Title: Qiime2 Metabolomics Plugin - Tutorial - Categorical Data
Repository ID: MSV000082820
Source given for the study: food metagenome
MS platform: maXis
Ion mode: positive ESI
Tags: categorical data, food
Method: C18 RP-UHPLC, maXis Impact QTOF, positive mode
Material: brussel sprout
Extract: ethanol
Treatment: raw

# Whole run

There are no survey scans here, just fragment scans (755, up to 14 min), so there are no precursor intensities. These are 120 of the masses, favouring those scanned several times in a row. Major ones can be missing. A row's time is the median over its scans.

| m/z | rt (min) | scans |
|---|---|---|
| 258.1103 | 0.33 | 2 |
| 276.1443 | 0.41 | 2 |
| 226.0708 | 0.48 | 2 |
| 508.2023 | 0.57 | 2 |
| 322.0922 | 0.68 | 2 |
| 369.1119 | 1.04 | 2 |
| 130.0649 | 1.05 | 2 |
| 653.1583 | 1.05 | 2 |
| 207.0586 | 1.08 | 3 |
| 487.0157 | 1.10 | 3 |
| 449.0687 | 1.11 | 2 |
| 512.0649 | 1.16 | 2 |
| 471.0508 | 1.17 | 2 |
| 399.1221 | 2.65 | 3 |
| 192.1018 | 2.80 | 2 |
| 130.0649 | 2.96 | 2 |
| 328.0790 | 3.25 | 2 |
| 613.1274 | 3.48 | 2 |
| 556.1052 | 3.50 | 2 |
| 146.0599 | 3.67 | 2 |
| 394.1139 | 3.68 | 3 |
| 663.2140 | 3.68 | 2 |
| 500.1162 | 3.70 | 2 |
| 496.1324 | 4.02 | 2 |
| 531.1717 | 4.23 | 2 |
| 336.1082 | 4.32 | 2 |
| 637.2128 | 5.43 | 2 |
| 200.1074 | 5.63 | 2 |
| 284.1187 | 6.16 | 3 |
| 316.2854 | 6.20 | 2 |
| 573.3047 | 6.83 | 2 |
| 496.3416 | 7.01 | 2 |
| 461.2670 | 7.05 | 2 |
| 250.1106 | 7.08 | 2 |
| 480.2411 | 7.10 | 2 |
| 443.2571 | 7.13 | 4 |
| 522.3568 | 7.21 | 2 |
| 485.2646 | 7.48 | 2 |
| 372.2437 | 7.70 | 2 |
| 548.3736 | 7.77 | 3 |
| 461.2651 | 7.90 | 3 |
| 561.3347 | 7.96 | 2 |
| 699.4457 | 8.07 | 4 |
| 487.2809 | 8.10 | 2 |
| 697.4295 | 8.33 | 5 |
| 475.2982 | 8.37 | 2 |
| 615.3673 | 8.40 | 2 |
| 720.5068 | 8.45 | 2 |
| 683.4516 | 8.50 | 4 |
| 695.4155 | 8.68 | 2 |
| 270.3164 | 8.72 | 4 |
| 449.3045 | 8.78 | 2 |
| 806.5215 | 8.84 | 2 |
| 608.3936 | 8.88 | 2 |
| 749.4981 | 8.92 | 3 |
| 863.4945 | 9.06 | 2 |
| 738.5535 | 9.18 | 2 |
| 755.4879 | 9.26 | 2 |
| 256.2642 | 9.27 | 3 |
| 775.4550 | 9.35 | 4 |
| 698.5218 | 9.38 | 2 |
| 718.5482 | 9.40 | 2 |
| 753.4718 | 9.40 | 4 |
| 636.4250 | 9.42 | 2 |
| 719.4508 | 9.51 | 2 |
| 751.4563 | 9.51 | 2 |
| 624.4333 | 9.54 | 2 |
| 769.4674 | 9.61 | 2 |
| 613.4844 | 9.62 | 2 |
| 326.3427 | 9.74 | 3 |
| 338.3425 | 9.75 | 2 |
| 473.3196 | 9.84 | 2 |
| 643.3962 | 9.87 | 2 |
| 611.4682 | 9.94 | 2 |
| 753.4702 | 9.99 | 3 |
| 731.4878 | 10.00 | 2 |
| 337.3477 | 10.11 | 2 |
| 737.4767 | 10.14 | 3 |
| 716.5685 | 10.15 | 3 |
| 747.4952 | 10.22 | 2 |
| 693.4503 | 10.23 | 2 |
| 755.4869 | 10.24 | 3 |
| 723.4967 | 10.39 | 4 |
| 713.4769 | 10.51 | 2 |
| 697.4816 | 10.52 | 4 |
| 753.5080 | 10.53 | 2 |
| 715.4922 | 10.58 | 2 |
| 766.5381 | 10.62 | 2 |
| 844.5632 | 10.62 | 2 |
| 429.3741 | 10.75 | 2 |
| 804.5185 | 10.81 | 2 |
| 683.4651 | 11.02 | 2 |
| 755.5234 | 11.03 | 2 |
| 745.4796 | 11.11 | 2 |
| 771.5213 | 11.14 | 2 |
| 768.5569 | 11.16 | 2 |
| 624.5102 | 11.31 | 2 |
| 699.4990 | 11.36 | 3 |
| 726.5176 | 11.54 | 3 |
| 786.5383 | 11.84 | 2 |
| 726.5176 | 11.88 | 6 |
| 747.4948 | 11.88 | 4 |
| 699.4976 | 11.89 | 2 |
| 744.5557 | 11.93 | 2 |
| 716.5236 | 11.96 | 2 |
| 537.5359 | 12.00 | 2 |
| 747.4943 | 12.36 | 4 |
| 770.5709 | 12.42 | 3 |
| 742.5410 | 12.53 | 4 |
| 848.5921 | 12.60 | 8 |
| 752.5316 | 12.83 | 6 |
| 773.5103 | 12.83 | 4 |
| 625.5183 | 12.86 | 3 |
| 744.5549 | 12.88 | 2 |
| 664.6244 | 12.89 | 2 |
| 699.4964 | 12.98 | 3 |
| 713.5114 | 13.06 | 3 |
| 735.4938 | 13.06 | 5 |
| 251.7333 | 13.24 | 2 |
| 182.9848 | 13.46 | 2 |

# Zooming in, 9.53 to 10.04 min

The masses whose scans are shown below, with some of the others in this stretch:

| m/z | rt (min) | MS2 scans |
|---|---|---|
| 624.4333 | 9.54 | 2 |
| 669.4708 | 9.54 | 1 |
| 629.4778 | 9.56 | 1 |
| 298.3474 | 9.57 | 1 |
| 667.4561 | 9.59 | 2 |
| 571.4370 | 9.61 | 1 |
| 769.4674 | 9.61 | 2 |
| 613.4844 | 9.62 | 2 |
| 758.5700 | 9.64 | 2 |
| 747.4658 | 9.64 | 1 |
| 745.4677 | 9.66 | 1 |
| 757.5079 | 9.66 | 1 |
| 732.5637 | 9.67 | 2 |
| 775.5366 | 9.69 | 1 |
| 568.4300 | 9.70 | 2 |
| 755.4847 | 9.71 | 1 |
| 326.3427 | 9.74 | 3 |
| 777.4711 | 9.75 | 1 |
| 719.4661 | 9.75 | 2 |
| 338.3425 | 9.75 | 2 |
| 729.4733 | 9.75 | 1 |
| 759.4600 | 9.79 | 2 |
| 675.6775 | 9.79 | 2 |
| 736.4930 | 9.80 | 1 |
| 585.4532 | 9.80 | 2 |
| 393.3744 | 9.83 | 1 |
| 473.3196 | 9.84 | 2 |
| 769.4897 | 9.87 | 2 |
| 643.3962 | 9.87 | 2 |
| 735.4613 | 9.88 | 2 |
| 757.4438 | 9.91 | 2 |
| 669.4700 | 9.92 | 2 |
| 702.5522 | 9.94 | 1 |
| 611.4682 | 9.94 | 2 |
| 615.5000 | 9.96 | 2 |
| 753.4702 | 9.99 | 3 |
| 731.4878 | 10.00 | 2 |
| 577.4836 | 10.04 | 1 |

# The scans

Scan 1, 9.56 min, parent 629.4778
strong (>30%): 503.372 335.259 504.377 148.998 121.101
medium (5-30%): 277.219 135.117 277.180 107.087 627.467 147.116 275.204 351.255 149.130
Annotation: Ion formula probably C39H65O6+.
Assigned peaks:
- m/z 121.101 C9H13+
- m/z 135.117 C10H15+
- m/z 147.116 C11H15+
- m/z 277.180 C17H25O3+
- m/z 335.259 C21H35O3+
- m/z 351.255 C21H35O4+
- m/z 503.372 C31H51O5+

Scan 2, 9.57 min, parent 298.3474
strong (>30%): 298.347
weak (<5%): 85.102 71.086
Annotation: Composition C20H44N+; not identified further. Class: Organonitrogen compounds.
Assigned peaks:
- m/z 71.086 C5H11+
- m/z 85.102 C6H13+
- m/z 298.347 C20H44N+ (precursor)

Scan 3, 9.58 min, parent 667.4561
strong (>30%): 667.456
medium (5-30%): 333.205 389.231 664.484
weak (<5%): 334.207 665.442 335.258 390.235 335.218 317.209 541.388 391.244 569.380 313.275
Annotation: Ion formula probably C39H64NaO7+.
Assigned peaks:
- m/z 313.275 C19H37O3+
- m/z 335.218 C18H32NaO4+
- m/z 335.258 C21H35O3+
- m/z 391.244 C21H36NaO5+
- m/z 667.456 C39H64NaO7+ (precursor)
Possible structures for C39H64O7 [M+Na]+ (probability):
- DG(9D3/9D3/0:0), CCCc1oc(CCCCCCCCC(=O)OCC(CO)OC(=O)CCCCCCCCc2oc(CCC)c(C)c2C)c(C)c1C: 0.09
- not listed: 0.91

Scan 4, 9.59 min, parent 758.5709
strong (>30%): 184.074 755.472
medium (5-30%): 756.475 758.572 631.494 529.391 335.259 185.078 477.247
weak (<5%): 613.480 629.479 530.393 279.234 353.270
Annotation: PC 34:2, C42H80NO8P, [M+H]+; phosphatidylcholine by its class-specific fragments.
Assigned peaks:
- m/z 184.074 C5H15NO4P+
- m/z 335.259 C21H35O3+
- m/z 530.393 C29H57NO5P+
- m/z 758.572 C42H81NO8P+ (precursor)

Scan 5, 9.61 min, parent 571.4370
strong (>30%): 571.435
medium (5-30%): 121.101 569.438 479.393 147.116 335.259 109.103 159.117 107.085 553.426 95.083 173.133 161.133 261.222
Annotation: Ion formula probably C36H59O5+.
Assigned peaks:
- m/z 107.085 C8H11+
- m/z 121.101 C9H13+
- m/z 147.116 C11H15+
- m/z 159.117 C12H15+
- m/z 161.133 C12H17+
- m/z 173.133 C13H17+
- m/z 261.222 C18H29O+
- m/z 335.259 C21H35O3+
- m/z 553.426 C36H57O4+
- m/z 571.435 C36H59O5+ (precursor)

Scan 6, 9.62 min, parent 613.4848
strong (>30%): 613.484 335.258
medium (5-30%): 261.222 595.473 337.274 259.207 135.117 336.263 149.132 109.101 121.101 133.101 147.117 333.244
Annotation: Likely formula C39H64O5 ([M+H]+, ion C39H65O5+). Class: Glycerolipids.
Assigned peaks:
- m/z 109.101 C8H13+
- m/z 121.101 C9H13+
- m/z 133.101 C10H13+
- m/z 135.117 C10H15+
- m/z 147.117 C11H15+
- m/z 149.132 C11H17+
- m/z 259.207 C18H27O+
- m/z 261.222 C18H29O+
- m/z 333.244 C21H33O3+
- m/z 335.258 C21H35O3+
- m/z 337.274 C21H37O3+
- m/z 595.473 C39H63O4+
- m/z 613.484 C39H65O5+ (precursor)

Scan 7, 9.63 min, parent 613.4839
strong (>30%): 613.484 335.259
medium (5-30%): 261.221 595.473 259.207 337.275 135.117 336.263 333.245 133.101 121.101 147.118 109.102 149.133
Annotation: Likely formula C39H64O5 ([M+H]+, ion C39H65O5+). Class: Glycerolipids.
Assigned peaks:
- m/z 109.102 C8H13+
- m/z 121.101 C9H13+
- m/z 133.101 C10H13+
- m/z 135.117 C10H15+
- m/z 147.118 C11H15+
- m/z 149.133 C11H17+
- m/z 259.207 C18H27O+
- m/z 261.221 C18H29O+
- m/z 333.245 C21H33O3+
- m/z 335.259 C21H35O3+
- m/z 337.275 C21H37O3+
- m/z 595.473 C39H63O4+
- m/z 613.484 C39H65O5+ (precursor)

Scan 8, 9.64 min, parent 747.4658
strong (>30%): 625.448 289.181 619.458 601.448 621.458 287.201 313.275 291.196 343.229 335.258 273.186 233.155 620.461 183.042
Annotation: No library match. Formula candidates: C40H68NaO11+ 0.13.

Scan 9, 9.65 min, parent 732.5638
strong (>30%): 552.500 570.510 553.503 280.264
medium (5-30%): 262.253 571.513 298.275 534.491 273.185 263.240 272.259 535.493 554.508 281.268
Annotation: Likely formula C40H77NO10 ([M+H]+, ion C40H78NO10+). Class: Sphingolipids.
Assigned peaks:
- m/z 262.253 C18H32N+
- m/z 272.259 C16H34NO2+
- m/z 273.185 C18H25O2+
- m/z 280.264 C18H34NO+
- m/z 298.275 C18H36NO2+
- m/z 534.491 C34H64NO3+
- m/z 552.500 C34H66NO4+
- m/z 570.510 C34H68NO5+

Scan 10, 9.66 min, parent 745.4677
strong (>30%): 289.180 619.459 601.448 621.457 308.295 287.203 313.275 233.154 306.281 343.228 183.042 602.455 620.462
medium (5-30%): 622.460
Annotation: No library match. No formula scored well.

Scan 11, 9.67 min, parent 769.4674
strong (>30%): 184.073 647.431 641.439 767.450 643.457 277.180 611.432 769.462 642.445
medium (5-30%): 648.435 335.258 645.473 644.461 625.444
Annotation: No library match. No formula scored well.

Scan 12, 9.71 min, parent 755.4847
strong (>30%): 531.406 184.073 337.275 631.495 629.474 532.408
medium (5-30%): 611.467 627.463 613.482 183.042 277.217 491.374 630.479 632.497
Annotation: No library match. Formula candidates: C41H72O10P+ 0.23.

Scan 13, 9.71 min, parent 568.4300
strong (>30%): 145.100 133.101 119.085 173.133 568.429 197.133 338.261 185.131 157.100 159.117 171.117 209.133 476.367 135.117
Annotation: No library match. No formula scored well. Small ions: 173.133 C13H17+, 171.117 C13H15+, 159.117 C12H15+, 135.117 C10H15+, 133.101 C10H13+, 119.085 C9H11+.

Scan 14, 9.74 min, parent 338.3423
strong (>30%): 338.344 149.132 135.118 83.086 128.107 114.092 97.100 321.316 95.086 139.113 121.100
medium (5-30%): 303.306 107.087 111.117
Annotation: A weak lead: FA 22:1 amide, C22H43NO, [M+H]+.
Assigned peaks:
- m/z 83.086 C6H11+
- m/z 95.086 C7H11+
- m/z 97.100 C7H13+
- m/z 107.087 C8H11+
- m/z 111.117 C8H15+
- m/z 114.092 C6H12NO+
- m/z 121.100 C9H13+
- m/z 128.107 C7H14NO+
- m/z 149.132 C11H17+
- m/z 303.306 C22H39+
- m/z 321.316 C22H41O+
- m/z 338.344 C22H44NO+ (precursor)

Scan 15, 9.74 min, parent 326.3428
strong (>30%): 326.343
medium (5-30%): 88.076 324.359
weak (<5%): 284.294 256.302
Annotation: Composition C21H44NO+; not identified further.
Assigned peaks:
- m/z 88.076 C4H10NO+
- m/z 284.294 C18H38NO+
- m/z 326.343 C21H44NO+ (precursor)
Possible structures for C21H43NO [M+H]+ (probability):
- N-propan-2-yloctadecanamide, CCCCCCCCCCCCCCCCCC(=O)NC(C)C: 0.22
- 16-methyl-N-propan-2-ylheptadecanamide, CC(C)CCCCCCCCCCCCCCC(=O)NC(C)C: 0.06
- not listed: 0.72

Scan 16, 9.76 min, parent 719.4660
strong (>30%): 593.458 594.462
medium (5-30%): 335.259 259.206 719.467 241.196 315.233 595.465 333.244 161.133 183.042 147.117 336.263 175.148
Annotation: Likely formula C41H67O8P ([M+H]+, ion C41H68O8P+).
Assigned peaks:
- m/z 147.117 C11H15+
- m/z 161.133 C12H17+
- m/z 175.148 C13H19+
- m/z 183.042 C5H12O5P+
- m/z 241.196 C18H25+
- m/z 259.206 C18H27O+
- m/z 315.233 C21H31O2+
- m/z 333.244 C21H33O3+
- m/z 335.259 C21H35O3+
- m/z 719.467 C41H68O8P+ (precursor)
Possible structures for C41H67O8P [M+H]+ (probability):
- CCC=CCC=CCC=CCC=CCCCCC(=O)OC(COC(=O)CCCCCCCC=CCC=CCC=CCC)COP(=O)(O)OCC: 0.50
- CCC=CCC=CCC=CCC=CCCCCCCC(=O)OC(COC(=O)CCCCCC=CCC=CCC=CCC)COP(=O)(O)OCC: 0.05
- not listed: 0.45

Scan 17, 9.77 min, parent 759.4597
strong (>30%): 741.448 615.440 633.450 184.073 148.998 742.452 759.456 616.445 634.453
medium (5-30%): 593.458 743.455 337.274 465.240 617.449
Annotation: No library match. Formula candidates: C45H63N2O8+ 0.60. Top candidate: [M+H]+ of C45H62N2O8. If C45H63N2O8+: peaks explained: 741.448 C45H61N2O7+, 337.274 C21H37O3+. Neutral losses: H2O to 741.448.

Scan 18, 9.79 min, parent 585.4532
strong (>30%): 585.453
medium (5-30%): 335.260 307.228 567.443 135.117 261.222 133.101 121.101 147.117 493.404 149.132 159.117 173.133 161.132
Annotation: Composition C37H61O5+; not identified further. Class: Glycerolipids.
Assigned peaks:
- m/z 121.101 C9H13+
- m/z 133.101 C10H13+
- m/z 135.117 C10H15+
- m/z 147.117 C11H15+
- m/z 149.132 C11H17+
- m/z 159.117 C12H15+
- m/z 161.132 C12H17+
- m/z 173.133 C13H17+
- m/z 261.222 C18H29O+
- m/z 307.228 C19H31O3+
- m/z 335.260 C21H35O3+
- m/z 493.404 C34H53O2+
- m/z 567.443 C37H59O4+
- m/z 585.453 C37H61O5+ (precursor)

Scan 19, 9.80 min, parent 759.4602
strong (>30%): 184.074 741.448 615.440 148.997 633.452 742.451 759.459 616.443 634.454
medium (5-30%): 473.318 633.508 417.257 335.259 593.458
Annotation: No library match. Formula candidates: C45H63N2O8+ 0.27. Neutral losses: H2O to 741.448.

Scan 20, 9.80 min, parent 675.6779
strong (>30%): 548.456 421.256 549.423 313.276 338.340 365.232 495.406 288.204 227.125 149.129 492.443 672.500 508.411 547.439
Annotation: Comes out with scan 14, and the two masses fit one molecule, C22H43NO, as [M+H]+ there and [2M+H]+ here. So this ion is probably C44H87N2O2+.

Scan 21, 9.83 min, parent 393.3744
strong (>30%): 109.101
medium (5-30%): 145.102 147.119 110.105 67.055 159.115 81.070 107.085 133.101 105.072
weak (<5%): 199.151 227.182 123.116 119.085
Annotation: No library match. Formula candidates: C26H49O2+ 0.68. If C26H49O2+: assigned product ions: 145.102 C11H13+, 133.101 C10H13+, 109.101 C8H13+, 107.085 C8H11+, 81.070 C6H9+, 67.055 C5H7+.

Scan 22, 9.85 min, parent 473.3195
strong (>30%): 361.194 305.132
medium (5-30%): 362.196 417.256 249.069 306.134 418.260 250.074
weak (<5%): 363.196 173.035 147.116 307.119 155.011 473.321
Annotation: Likely formula C29H45O3P ([M+H]+, ion C29H46O3P+). Class: Benzene and substituted derivatives.
Assigned peaks:
- m/z 305.132 C17H22O3P+
- m/z 361.194 C21H30O3P+
- m/z 417.256 C25H38O3P+
- m/z 473.321 C29H46O3P+ (precursor)
Possible structures for C29H45O3P [M+H]+ (probability):
- CC(C)(C)c1ccc(OP(C)(=O)Oc2ccc(C(C)(C)C)cc2C(C)(C)C)c(C(C)(C)C)c1: 0.25
- bis(2,4-ditert-butylphenyl) methyl phosphite, COP(Oc1ccc(C(C)(C)C)cc1C(C)(C)C)Oc1ccc(C(C)(C)C)cc1C(C)(C)C: 0.14
- Cc1cc(C(C)(C)C)c(OP(O)Oc2ccc(C(C)(C)C)cc2C(C)(C)C)c(C(C)(C)C)c1: 0.11
- not listed: 0.50

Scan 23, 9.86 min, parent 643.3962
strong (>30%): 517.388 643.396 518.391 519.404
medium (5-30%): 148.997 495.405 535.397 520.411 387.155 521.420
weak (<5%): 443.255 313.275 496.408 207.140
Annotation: Ion formula probably C32H61NaO9P+.
Assigned peaks:
- m/z 148.997 C2H7NaO4P+
- m/z 313.275 C19H37O3+
- m/z 387.155 C16H29NaO7P+
- m/z 517.388 C30H54NaO5+
- m/z 519.404 C30H56NaO5+
- m/z 521.420 C30H58NaO5+
- m/z 643.396 C32H61NaO9P+ (precursor)

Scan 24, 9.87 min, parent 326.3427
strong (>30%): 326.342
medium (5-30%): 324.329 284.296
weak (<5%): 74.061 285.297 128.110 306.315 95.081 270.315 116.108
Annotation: Likely formula C21H43NO ([M+H]+, ion C21H44NO+).

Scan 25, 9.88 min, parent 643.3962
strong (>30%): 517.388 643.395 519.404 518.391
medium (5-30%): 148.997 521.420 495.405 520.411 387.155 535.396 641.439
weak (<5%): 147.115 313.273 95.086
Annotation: Ion formula probably C32H61NaO9P+.
Assigned peaks:
- m/z 95.086 C7H11+
- m/z 148.997 C2H7NaO4P+
- m/z 313.273 C19H37O3+
- m/z 387.155 C16H29NaO7P+
- m/z 517.388 C30H54NaO5+
- m/z 519.404 C30H56NaO5+
- m/z 521.420 C30H58NaO5+
- m/z 643.395 C32H61NaO9P+ (precursor)

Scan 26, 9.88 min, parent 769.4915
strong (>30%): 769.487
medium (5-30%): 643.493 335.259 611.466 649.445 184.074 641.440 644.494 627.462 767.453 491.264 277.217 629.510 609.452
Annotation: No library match. No formula scored well.

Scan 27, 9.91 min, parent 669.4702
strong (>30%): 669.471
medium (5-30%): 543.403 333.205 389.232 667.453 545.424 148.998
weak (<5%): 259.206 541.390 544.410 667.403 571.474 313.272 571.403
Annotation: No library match. No formula scored well.

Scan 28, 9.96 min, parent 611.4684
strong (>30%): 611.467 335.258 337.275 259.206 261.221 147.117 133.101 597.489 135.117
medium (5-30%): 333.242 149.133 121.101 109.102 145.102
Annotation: Ion formula probably C39H63O5+.
Assigned peaks:
- m/z 109.102 C8H13+
- m/z 121.101 C9H13+
- m/z 133.101 C10H13+
- m/z 135.117 C10H15+
- m/z 145.102 C11H13+
- m/z 147.117 C11H15+
- m/z 149.133 C11H17+
- m/z 259.206 C18H27O+
- m/z 261.221 C18H29O+
- m/z 333.242 C21H33O3+
- m/z 335.258 C21H35O3+
- m/z 337.275 C21H37O3+
- m/z 611.467 C39H63O5+ (precursor)

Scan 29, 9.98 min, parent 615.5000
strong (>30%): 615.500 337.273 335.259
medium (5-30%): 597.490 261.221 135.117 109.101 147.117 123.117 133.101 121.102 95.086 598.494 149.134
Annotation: Ion formula probably C39H67O5+.
Assigned peaks:
- m/z 95.086 C7H11+
- m/z 109.101 C8H13+
- m/z 121.102 C9H13+
- m/z 123.117 C9H15+
- m/z 133.101 C10H13+
- m/z 135.117 C10H15+
- m/z 147.117 C11H15+
- m/z 261.221 C18H29O+
- m/z 335.259 C21H35O3+
- m/z 337.273 C21H37O3+
- m/z 597.490 C39H65O4+
- m/z 615.500 C39H67O5+ (precursor)

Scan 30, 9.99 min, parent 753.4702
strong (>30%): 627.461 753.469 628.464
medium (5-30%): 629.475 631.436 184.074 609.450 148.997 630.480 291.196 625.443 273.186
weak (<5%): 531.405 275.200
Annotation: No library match. Formula candidates: C48H65O7+ 0.45; C43H65N2O9+ 0.14.

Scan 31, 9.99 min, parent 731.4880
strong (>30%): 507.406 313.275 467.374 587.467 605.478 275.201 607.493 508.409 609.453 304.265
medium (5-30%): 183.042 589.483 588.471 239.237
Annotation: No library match. No formula scored well.

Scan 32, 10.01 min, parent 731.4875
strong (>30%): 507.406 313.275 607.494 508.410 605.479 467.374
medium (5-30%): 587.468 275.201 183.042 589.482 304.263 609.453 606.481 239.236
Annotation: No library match. No formula scored well.

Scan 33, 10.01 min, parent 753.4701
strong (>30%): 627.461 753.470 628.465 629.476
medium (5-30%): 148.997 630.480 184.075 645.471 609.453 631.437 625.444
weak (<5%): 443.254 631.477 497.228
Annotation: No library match. Formula candidates: C43H65N2O9+ 0.15.

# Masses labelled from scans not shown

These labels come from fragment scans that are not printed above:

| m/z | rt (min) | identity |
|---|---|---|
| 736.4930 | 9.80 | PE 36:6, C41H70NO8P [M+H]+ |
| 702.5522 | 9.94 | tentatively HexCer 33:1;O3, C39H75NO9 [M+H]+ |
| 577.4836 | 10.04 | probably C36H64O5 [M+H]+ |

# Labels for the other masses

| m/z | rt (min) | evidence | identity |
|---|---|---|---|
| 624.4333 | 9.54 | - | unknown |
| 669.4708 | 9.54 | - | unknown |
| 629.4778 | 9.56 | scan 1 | tentatively C39H65O6+ |
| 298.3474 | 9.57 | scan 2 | C20H44N+ |
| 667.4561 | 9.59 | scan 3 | tentatively C39H64NaO7+ |
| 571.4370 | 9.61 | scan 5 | tentatively C36H59O5+ |
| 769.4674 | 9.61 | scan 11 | unknown |
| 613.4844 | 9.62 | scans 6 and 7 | probably C39H64O5 [M+H]+ |
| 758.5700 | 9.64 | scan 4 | PC 34:2, C42H80NO8P [M+H]+ |
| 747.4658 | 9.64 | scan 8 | unknown |
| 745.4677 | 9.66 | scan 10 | unknown |
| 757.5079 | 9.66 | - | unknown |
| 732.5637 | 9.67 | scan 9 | probably C40H77NO10 [M+H]+ |
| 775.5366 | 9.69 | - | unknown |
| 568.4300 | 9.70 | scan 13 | unknown |
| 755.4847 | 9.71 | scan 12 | unknown |
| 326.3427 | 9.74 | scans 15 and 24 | probably C21H43NO [M+H]+ |
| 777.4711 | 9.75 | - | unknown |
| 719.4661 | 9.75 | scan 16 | probably C41H67O8P [M+H]+ |
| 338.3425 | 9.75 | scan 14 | tentatively FA 22:1 amide, C22H43NO [M+H]+, usually a lab contaminant |
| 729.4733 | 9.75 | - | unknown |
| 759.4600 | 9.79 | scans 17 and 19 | unknown |
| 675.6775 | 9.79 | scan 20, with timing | probably [2M+H]+ of the molecule that gives 338.3425 (tentatively FA 22:1 amide), usually a lab contaminant |
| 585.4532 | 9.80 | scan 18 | C37H61O5+ |
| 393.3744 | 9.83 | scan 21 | unknown |
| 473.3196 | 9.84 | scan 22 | probably C29H45O3P [M+H]+ |
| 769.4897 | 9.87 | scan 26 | unknown |
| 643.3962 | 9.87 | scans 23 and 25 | tentatively C32H61NaO9P+ |
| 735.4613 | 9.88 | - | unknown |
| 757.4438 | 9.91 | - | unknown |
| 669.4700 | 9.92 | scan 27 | unknown |
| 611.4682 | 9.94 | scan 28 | tentatively C39H63O5+ |
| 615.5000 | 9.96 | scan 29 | tentatively C39H67O5+ |
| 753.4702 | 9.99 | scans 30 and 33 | unknown |
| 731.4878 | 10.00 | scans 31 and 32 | unknown |

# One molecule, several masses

- At 9.75 min, 2 masses probably come from one molecule, tentatively FA 22:1 amide (C22H43NO), usually a lab contaminant: 338.3425 [M+H]+ and 675.6775 [2M+H]+.